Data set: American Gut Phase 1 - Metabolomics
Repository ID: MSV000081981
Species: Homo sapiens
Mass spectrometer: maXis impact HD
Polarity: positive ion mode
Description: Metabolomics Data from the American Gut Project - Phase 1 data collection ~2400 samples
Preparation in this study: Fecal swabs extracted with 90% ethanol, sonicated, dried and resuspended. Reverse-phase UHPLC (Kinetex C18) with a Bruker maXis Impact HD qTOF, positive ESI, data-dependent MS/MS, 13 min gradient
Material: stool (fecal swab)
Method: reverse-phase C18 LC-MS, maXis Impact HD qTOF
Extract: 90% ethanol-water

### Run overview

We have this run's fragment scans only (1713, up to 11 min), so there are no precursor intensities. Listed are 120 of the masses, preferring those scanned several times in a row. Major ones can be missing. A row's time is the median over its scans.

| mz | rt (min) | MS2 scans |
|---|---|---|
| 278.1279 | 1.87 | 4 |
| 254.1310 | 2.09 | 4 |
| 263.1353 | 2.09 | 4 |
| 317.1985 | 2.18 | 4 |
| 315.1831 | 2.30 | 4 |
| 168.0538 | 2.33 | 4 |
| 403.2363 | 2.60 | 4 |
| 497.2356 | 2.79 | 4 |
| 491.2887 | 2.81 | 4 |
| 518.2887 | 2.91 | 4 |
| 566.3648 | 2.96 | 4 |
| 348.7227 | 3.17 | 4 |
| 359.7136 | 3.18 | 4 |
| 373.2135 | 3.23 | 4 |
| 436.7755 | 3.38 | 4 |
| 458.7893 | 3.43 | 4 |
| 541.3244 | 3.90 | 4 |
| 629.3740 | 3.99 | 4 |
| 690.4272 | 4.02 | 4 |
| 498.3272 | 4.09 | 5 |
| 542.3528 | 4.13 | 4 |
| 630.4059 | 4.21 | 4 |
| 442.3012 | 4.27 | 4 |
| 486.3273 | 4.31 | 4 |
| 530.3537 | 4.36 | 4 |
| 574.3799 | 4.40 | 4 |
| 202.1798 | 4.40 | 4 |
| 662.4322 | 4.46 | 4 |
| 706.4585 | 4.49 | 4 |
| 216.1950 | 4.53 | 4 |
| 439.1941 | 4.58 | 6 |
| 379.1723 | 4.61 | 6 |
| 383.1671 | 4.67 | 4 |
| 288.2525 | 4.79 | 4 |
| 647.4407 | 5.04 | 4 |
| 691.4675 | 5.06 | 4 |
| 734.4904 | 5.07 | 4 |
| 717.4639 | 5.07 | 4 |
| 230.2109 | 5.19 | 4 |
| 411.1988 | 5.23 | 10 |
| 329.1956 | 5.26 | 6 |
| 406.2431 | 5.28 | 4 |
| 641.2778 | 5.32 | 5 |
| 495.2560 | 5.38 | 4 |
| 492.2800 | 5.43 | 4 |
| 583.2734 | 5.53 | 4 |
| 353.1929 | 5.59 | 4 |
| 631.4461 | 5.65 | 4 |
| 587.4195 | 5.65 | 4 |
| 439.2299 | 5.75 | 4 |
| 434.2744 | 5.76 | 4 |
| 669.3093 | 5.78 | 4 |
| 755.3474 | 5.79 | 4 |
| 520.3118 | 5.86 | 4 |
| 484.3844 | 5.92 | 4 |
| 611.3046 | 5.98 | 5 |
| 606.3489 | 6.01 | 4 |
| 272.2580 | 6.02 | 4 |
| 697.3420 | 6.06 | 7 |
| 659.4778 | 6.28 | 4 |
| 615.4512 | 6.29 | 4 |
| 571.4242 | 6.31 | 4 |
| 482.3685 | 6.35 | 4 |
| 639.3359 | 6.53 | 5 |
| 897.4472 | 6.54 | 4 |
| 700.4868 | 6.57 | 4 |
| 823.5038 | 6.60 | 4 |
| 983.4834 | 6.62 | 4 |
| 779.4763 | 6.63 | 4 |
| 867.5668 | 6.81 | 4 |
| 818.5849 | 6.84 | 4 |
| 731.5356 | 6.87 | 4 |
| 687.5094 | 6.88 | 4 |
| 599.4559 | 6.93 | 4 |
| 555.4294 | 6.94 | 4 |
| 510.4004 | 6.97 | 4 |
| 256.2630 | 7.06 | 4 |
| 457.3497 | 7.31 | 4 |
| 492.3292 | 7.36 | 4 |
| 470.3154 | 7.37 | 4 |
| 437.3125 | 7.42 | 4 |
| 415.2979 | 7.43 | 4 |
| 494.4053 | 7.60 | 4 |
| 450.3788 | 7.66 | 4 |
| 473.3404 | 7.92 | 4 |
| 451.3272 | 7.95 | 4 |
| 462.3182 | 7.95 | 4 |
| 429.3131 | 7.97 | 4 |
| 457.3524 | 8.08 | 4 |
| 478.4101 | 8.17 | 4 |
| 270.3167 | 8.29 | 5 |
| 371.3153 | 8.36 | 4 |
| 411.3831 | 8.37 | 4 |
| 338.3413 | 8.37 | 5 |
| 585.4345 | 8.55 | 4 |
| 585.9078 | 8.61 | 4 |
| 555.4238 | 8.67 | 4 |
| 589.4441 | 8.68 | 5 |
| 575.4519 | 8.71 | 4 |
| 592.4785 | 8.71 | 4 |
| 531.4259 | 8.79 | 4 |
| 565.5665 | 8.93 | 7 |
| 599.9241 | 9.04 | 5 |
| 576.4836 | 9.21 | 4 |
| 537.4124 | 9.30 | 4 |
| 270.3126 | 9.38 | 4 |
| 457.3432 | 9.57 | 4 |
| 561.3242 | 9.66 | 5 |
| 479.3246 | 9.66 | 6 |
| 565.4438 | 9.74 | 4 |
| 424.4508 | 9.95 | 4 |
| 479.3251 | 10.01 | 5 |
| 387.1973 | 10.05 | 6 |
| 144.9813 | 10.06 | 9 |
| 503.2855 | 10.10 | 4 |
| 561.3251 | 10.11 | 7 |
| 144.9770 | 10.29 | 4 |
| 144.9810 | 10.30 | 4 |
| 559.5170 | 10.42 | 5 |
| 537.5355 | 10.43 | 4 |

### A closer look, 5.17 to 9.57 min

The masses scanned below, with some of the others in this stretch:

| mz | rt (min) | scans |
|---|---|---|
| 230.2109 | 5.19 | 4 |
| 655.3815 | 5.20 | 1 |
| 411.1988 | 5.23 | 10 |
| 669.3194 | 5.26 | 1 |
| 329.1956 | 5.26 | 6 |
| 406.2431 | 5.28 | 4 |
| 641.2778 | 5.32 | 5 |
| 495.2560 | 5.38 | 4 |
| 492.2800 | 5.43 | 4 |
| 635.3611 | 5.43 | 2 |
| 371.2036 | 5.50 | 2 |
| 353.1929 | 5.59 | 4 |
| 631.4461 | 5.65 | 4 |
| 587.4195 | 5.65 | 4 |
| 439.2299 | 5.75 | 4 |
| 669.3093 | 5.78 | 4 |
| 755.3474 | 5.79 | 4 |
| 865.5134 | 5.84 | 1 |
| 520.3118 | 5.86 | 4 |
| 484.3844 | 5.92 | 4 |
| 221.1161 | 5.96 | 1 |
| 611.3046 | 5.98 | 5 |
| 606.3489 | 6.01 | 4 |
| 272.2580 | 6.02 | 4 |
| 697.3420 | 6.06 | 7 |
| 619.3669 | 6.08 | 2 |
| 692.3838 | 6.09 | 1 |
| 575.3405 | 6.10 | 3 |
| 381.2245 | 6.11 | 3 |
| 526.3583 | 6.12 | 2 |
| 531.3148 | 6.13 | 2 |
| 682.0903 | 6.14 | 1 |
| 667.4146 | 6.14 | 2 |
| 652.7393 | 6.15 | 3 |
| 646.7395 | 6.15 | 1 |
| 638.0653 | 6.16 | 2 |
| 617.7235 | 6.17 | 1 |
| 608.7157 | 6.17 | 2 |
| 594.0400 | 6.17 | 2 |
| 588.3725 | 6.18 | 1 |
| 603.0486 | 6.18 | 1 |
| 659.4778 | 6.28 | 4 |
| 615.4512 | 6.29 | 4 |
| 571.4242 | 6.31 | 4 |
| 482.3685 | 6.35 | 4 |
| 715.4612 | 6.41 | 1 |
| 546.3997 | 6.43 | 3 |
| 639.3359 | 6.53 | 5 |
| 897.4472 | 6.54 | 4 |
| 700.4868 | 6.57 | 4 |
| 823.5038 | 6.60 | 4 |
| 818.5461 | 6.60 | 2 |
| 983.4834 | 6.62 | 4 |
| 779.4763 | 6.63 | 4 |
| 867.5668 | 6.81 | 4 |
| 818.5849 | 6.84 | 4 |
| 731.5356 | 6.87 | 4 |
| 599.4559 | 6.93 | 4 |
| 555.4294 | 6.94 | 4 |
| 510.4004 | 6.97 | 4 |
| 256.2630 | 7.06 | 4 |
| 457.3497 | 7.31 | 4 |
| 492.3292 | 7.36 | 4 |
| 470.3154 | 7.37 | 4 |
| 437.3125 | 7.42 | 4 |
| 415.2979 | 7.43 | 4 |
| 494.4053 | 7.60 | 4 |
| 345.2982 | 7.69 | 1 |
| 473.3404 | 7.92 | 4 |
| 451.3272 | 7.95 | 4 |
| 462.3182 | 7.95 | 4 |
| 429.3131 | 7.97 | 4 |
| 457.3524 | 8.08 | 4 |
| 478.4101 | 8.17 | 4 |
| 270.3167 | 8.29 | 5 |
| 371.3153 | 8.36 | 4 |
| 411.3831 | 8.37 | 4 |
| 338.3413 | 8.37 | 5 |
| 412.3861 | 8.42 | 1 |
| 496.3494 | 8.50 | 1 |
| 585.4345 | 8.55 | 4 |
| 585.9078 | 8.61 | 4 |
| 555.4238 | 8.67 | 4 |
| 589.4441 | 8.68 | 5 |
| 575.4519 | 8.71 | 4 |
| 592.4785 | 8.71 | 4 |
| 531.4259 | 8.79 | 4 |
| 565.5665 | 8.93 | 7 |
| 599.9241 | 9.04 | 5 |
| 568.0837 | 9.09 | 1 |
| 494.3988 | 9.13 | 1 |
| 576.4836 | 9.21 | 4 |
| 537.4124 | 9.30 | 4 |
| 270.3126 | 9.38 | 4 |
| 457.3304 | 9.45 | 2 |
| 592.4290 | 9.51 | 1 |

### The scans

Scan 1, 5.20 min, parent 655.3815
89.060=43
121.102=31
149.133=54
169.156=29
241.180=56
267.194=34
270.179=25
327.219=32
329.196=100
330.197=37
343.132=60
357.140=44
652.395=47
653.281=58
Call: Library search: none. Formula: undetermined. Low-mass fragments fit 121.102 C9H13+, 89.060 C4H9O2+. Often a marker: 89.060 (polyethylene glycol unit); isomers are possible.

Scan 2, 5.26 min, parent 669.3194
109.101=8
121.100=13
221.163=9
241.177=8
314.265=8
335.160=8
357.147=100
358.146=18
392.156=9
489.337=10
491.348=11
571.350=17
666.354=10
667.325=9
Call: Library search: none. Formula: undetermined. Low-mass fragments fit 121.100 C9H13+, 109.101 C8H13+.

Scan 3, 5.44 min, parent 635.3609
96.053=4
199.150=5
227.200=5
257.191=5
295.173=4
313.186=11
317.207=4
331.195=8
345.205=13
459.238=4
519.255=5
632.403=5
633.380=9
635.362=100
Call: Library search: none. Formula: undetermined.

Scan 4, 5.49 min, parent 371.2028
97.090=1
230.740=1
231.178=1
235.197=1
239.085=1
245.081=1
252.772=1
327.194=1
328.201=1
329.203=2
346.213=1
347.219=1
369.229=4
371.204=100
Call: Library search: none. Formula: undetermined.

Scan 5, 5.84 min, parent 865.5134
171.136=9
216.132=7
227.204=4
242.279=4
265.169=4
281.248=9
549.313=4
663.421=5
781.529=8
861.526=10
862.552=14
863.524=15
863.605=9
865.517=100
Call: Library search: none. Formula: undetermined.

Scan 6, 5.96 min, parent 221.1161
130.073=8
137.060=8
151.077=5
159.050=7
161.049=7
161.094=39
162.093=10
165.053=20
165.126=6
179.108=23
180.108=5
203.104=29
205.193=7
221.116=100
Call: The ion is C13H17O3+. This scan alone may not settle the call.

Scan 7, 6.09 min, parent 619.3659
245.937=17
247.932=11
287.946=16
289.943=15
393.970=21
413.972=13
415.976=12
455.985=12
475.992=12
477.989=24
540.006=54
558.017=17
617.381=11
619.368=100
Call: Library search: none. Formula: undetermined.

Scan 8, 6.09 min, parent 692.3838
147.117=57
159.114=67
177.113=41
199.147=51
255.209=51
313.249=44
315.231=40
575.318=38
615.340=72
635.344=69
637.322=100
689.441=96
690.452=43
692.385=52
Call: Ion formula probably C33H58NO14+. This scan alone may not settle the call.

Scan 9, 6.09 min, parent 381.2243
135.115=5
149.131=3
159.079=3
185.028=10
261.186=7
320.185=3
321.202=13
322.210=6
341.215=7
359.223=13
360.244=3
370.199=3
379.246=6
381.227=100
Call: Ion formula probably C19H34NaO6+. This scan alone may not settle the call.

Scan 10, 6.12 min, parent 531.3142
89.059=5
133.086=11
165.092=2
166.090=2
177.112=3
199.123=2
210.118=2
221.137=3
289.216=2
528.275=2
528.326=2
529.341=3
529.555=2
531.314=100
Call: Ion formula probably C27H47O10+. This scan alone may not settle the call. Confidence 0.77.
Annotated peaks:
- 89.059: C4H9O2+
- 133.086: C6H13O3+
- 165.092: C10H13O2+
- 221.137: C10H21O5+
- 289.216: C19H29O2+
- 531.314: precursor

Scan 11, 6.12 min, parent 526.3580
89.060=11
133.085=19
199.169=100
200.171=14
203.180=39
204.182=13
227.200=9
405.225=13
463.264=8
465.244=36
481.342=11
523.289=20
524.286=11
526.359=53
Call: Ion formula probably C25H52NO10+. Confidence 0.69.
Annotated peaks:
- 89.060: C4H9O2+
- 133.085: C6H13O3+
- 199.169: C12H23O2+
- 203.180: C15H23+
- 227.200: C14H27O2+
- 526.359: precursor
Structure candidates for C25H48O10 [M+NH4]+, most likely first:
- CCCCCCCCCC(=O)OCCOCCOCCOCCOCCOCCOCC(=O)OC, p=0.36
- CCCCCCCCCC(=O)OCCOCCOCCOCCOCCOCCOCCC(=O)O, p=0.20
- something else, p=0.44

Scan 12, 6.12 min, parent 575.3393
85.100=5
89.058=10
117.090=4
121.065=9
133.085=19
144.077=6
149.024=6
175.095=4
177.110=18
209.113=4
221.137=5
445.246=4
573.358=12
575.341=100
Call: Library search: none. Formula: undetermined. Low-mass fragments fit 121.065 C8H9O+, 85.100 C6H13+.

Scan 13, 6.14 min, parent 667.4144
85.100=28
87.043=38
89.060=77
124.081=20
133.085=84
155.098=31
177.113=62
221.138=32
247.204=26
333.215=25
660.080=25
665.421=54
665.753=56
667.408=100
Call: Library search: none. Formula: undetermined. Low-mass fragments fit 89.060 C4H9O2+, 85.100 C6H13+. Often a marker: 89.060 (polyethylene glycol unit); isomers are possible.

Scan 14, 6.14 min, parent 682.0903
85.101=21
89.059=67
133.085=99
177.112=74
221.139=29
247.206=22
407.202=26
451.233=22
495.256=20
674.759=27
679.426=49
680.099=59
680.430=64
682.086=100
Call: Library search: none. Formula: undetermined. Low-mass fragments fit 89.059 C4H9O2+, 85.101 C6H13+. Often a marker: 89.059 (polyethylene glycol unit); isomers are possible.

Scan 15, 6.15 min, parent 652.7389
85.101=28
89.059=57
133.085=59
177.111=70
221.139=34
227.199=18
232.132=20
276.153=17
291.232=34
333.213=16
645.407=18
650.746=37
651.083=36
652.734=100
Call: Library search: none. Formula: undetermined. Low-mass fragments fit 89.059 C4H9O2+, 85.101 C6H13+. Often a marker: 89.059 (polyethylene glycol unit); isomers are possible.

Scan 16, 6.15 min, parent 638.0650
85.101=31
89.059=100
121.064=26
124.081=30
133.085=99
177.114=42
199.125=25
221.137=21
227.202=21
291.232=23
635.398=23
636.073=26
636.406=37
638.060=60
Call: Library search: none. Formula: undetermined. Low-mass fragments fit 89.059 C4H9O2+, 85.101 C6H13+. Often a marker: 89.059 (polyethylene glycol unit); isomers are possible.

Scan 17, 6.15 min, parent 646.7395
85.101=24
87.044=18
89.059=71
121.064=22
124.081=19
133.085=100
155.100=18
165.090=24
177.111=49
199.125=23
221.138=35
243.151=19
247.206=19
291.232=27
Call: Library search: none. Formula: undetermined. Low-mass fragments fit 89.059 C4H9O2+, 87.044 C4H7O2+, 85.101 C6H13+. Often a marker: 89.059 (polyethylene glycol unit); isomers are possible.

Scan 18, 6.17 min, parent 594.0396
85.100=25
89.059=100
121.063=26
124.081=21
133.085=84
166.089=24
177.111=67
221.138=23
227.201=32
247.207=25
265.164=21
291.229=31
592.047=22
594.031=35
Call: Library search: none. Formula: undetermined. Low-mass fragments fit 89.059 C4H9O2+. Often a marker: 89.059 (polyethylene glycol unit); isomers are possible.

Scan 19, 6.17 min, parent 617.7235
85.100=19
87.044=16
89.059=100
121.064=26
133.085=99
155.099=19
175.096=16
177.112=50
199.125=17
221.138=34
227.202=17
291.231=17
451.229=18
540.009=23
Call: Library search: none. Formula: undetermined. Low-mass fragments fit 89.059 C4H9O2+, 87.044 C4H7O2+. Often a marker: 89.059 (polyethylene glycol unit); isomers are possible.

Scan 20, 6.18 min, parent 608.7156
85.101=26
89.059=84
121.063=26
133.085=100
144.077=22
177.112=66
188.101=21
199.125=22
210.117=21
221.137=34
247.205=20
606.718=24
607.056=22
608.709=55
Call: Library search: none. Formula: undetermined. Low-mass fragments fit 89.059 C4H9O2+, 85.101 C6H13+. Often a marker: 89.059 (polyethylene glycol unit); isomers are possible.

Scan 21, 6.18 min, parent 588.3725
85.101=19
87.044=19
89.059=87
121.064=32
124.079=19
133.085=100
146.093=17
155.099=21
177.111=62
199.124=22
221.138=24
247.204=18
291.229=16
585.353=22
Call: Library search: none. Formula: undetermined. Low-mass fragments fit 89.059 C4H9O2+, 87.044 C4H7O2+, 85.101 C6H13+. Often a marker: 89.059 (polyethylene glycol unit); isomers are possible.

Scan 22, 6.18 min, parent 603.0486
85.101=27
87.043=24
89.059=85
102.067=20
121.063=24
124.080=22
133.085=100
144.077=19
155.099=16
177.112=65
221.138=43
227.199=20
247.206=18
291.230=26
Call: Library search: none. Formula: undetermined. Low-mass fragments fit 89.059 C4H9O2+, 87.043 C4H7O2+, 85.101 C6H13+. Often a marker: 89.059 (polyethylene glycol unit); isomers are possible.

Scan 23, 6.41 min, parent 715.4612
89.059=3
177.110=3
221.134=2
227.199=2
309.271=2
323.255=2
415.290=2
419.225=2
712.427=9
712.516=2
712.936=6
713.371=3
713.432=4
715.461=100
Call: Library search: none. Formula: undetermined. Low-mass fragments fit 89.059 C4H9O2+. Often a marker: 89.059 (polyethylene glycol unit); isomers are possible.

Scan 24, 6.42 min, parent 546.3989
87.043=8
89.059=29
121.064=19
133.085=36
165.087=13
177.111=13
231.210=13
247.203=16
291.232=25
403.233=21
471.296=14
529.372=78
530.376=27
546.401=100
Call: C29H56NO8+; most likely C29H52O8 as [M+NH4]+. No structure assigned. Confidence 0.86.
Annotated peaks:
- 87.043: C4H7O2+
- 121.064: C8H9O+
- 231.210: C17H27+
- 291.232: C19H31O2+
- 403.233: C20H35O8+
- 529.372: C29H53O8+
- 546.401: precursor
Structure candidates for C29H52O8 [M+NH4]+, most likely first:
- CCCCCCC(C)(C)c1ccc(OCCOCCOCCOCCOCCOCCOCCO)cc1, p=0.21
- CCCCCCCCCc1ccc(OCCOCCOCCOCCOCCOCCOCCO)cc1, p=0.12
- something else, p=0.67

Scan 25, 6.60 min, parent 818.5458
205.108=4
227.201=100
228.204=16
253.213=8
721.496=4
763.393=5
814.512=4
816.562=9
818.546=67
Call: C39H80NO16+; most likely C39H76O16 as [M+NH4]+. No structure assigned. This scan alone may not settle the call. Confidence 0.88.
Annotated peaks:
- 205.108: C9H17O5+
- 227.201: C14H27O2+
- 818.546: precursor

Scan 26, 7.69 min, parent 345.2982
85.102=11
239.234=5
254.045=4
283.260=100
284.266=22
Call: The ion is C20H41O4+. This scan alone may not settle the call. Much of the strong signal is not assigned to this ion.

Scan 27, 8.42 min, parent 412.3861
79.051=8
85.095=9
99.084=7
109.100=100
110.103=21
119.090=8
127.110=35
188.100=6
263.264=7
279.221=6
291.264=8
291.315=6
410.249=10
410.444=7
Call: Ion formula probably C26H51O3+. What was isolated is the M+1 isotope of that ion. Confidence 0.83.

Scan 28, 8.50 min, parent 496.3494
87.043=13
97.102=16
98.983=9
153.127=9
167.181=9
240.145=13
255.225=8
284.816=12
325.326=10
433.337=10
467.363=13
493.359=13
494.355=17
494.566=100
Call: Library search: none. Formula: undetermined. Low-mass fragments fit 97.102 C7H13+, 87.043 C4H7O2+.

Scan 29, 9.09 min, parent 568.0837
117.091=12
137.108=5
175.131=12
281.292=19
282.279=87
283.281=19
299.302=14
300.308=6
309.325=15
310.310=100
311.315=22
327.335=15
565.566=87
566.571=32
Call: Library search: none. Formula: undetermined. Low-mass fragments fit 137.108 C8H13N2+, 117.091 C6H13O2+.

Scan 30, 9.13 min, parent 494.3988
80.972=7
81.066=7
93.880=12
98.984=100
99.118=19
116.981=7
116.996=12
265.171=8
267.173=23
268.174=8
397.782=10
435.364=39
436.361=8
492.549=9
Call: Ion formula probably C26H57NO5P+. This scan alone may not settle the call. Confidence 0.69.
Annotated peaks:
- 98.984: H4O4P+
- 99.118: C7H15+

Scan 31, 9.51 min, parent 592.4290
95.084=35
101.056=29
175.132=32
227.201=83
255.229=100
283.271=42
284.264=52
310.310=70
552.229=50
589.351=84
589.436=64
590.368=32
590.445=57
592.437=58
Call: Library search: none. Formula: undetermined.

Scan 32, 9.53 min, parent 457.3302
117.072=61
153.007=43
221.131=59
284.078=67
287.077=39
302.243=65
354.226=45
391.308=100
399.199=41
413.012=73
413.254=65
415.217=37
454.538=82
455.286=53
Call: Ion formula probably C29H45O4+. This scan alone may not settle the call.

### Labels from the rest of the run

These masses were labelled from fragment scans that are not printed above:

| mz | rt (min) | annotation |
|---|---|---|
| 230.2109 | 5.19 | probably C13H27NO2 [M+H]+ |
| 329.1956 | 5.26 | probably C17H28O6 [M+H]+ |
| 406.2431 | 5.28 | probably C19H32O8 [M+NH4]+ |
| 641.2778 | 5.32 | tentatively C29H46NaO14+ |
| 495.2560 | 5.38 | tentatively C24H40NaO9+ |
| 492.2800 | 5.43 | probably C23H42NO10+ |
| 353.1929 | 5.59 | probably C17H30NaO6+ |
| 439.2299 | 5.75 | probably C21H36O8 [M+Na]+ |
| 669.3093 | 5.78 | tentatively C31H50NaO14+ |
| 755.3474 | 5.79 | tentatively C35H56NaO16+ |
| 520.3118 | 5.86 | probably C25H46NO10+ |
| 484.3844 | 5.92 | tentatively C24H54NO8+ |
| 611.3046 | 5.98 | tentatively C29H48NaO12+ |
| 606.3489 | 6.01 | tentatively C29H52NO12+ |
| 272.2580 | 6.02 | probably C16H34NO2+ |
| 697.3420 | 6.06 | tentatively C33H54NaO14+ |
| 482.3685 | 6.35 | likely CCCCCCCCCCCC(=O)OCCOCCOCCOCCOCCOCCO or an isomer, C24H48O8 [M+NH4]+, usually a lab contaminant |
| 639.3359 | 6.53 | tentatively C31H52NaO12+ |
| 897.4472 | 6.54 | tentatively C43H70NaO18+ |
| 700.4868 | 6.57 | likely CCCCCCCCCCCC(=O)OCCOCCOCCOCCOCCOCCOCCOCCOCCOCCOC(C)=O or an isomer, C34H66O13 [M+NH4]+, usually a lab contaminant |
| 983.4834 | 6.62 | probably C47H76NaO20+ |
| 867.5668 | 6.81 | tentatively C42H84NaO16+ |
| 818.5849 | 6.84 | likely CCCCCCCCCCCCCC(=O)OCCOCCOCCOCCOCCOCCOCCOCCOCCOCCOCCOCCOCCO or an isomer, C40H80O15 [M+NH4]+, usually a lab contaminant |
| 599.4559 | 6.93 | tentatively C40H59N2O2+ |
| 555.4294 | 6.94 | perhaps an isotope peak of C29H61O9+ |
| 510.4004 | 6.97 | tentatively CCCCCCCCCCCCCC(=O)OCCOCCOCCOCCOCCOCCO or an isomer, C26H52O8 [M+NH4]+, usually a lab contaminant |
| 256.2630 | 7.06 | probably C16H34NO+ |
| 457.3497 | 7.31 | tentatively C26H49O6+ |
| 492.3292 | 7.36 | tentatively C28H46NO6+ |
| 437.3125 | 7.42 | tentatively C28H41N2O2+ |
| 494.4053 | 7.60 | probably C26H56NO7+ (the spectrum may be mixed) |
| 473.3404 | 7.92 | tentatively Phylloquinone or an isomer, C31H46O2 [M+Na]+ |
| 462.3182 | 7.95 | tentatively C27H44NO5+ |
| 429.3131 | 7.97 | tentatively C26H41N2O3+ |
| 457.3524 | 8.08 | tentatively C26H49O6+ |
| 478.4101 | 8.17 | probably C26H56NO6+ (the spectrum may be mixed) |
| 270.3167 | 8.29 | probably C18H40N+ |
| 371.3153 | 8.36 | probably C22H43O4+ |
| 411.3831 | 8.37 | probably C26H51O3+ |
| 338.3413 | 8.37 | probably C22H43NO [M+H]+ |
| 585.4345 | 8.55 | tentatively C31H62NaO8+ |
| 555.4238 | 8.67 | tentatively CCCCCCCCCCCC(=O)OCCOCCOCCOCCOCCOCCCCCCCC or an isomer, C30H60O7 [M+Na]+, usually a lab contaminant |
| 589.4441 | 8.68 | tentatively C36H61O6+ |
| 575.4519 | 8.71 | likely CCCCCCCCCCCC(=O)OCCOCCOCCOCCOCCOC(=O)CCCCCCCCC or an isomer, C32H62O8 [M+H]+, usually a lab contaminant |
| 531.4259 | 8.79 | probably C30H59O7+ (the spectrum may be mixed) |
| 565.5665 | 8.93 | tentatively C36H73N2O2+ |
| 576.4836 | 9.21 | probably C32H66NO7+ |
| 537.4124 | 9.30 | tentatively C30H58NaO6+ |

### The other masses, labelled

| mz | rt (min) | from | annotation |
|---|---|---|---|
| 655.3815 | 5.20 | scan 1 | no label |
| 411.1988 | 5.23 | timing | probably [M+Na]+ of the molecule that gives 406.2431 (C19H32O8) |
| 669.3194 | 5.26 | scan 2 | no label |
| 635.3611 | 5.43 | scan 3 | no label |
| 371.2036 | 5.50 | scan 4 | no label |
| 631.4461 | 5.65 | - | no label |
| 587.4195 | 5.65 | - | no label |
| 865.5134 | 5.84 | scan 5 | no label |
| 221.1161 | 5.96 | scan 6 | probably C13H17O3+ |
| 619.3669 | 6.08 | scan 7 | no label |
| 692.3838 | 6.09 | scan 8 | tentatively C33H58NO14+ |
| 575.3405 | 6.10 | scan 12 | no label |
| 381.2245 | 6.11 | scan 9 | tentatively C19H34NaO6+ |
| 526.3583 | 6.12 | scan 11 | tentatively C25H52NO10+ |
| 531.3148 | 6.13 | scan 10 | tentatively C27H47O10+ |
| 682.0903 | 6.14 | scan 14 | no label |
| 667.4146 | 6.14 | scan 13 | no label |
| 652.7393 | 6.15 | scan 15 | no label |
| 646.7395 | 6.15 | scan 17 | no label |
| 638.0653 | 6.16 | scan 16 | no label |
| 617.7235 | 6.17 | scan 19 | no label |
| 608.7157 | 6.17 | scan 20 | no label |
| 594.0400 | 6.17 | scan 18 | no label |
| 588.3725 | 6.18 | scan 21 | no label |
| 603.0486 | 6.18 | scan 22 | no label |
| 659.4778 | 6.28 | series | likely an ethoxylated polymer, one of a series with steps of C2H4O |
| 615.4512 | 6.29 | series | likely an ethoxylated polymer, one of a series with steps of C2H4O |
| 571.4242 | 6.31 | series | likely an ethoxylated polymer, one of a series with steps of C2H4O |
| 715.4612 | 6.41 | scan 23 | no label |
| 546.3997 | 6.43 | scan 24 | probably C29H52O8 [M+NH4]+ |
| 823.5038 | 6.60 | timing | probably [M+Na]+ of the molecule that gives 818.5461 (C39H76O16) |
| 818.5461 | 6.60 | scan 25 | probably C39H76O16 [M+NH4]+ |
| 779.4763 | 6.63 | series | likely an ethoxylated polymer, one of a series with steps of C2H4O |
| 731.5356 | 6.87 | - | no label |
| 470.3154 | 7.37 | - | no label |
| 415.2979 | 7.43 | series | likely an ethoxylated polymer, one of a series with steps of C2H4O |
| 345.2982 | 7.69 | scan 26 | probably C20H41O4+ (the spectrum may be mixed) |
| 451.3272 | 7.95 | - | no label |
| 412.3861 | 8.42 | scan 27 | perhaps an isotope peak of C26H51O3+ |
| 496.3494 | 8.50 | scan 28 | no label |
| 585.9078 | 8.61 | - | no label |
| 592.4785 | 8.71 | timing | probably [M+NH4]+ of the molecule that gives 575.4519 (C32H62O8), usually a lab contaminant |
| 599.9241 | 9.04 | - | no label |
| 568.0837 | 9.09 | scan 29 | no label |
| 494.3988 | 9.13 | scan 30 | tentatively C26H57NO5P+ |
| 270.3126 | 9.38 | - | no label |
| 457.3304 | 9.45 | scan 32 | tentatively C29H45O4+ |
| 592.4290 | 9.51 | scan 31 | no label |

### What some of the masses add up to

- At 5.28 min, 2 masses probably come from one molecule, C19H32O8: 406.2431 [M+NH4]+ and 411.1988 [M+Na]+.
- At 6.60 min, 2 masses probably come from one molecule, C39H76O16: 818.5461 [M+NH4]+ and 823.5038 [M+Na]+.
- At 8.71 min, 2 masses probably come from one molecule, likely CCCCCCCCCCCC(=O)OCCOCCOCCOCCOCCOC(=O)CCCCCCCCC or an isomer (C32H62O8), usually a lab contaminant: 575.4519 [M+H]+ and 592.4785 [M+NH4]+.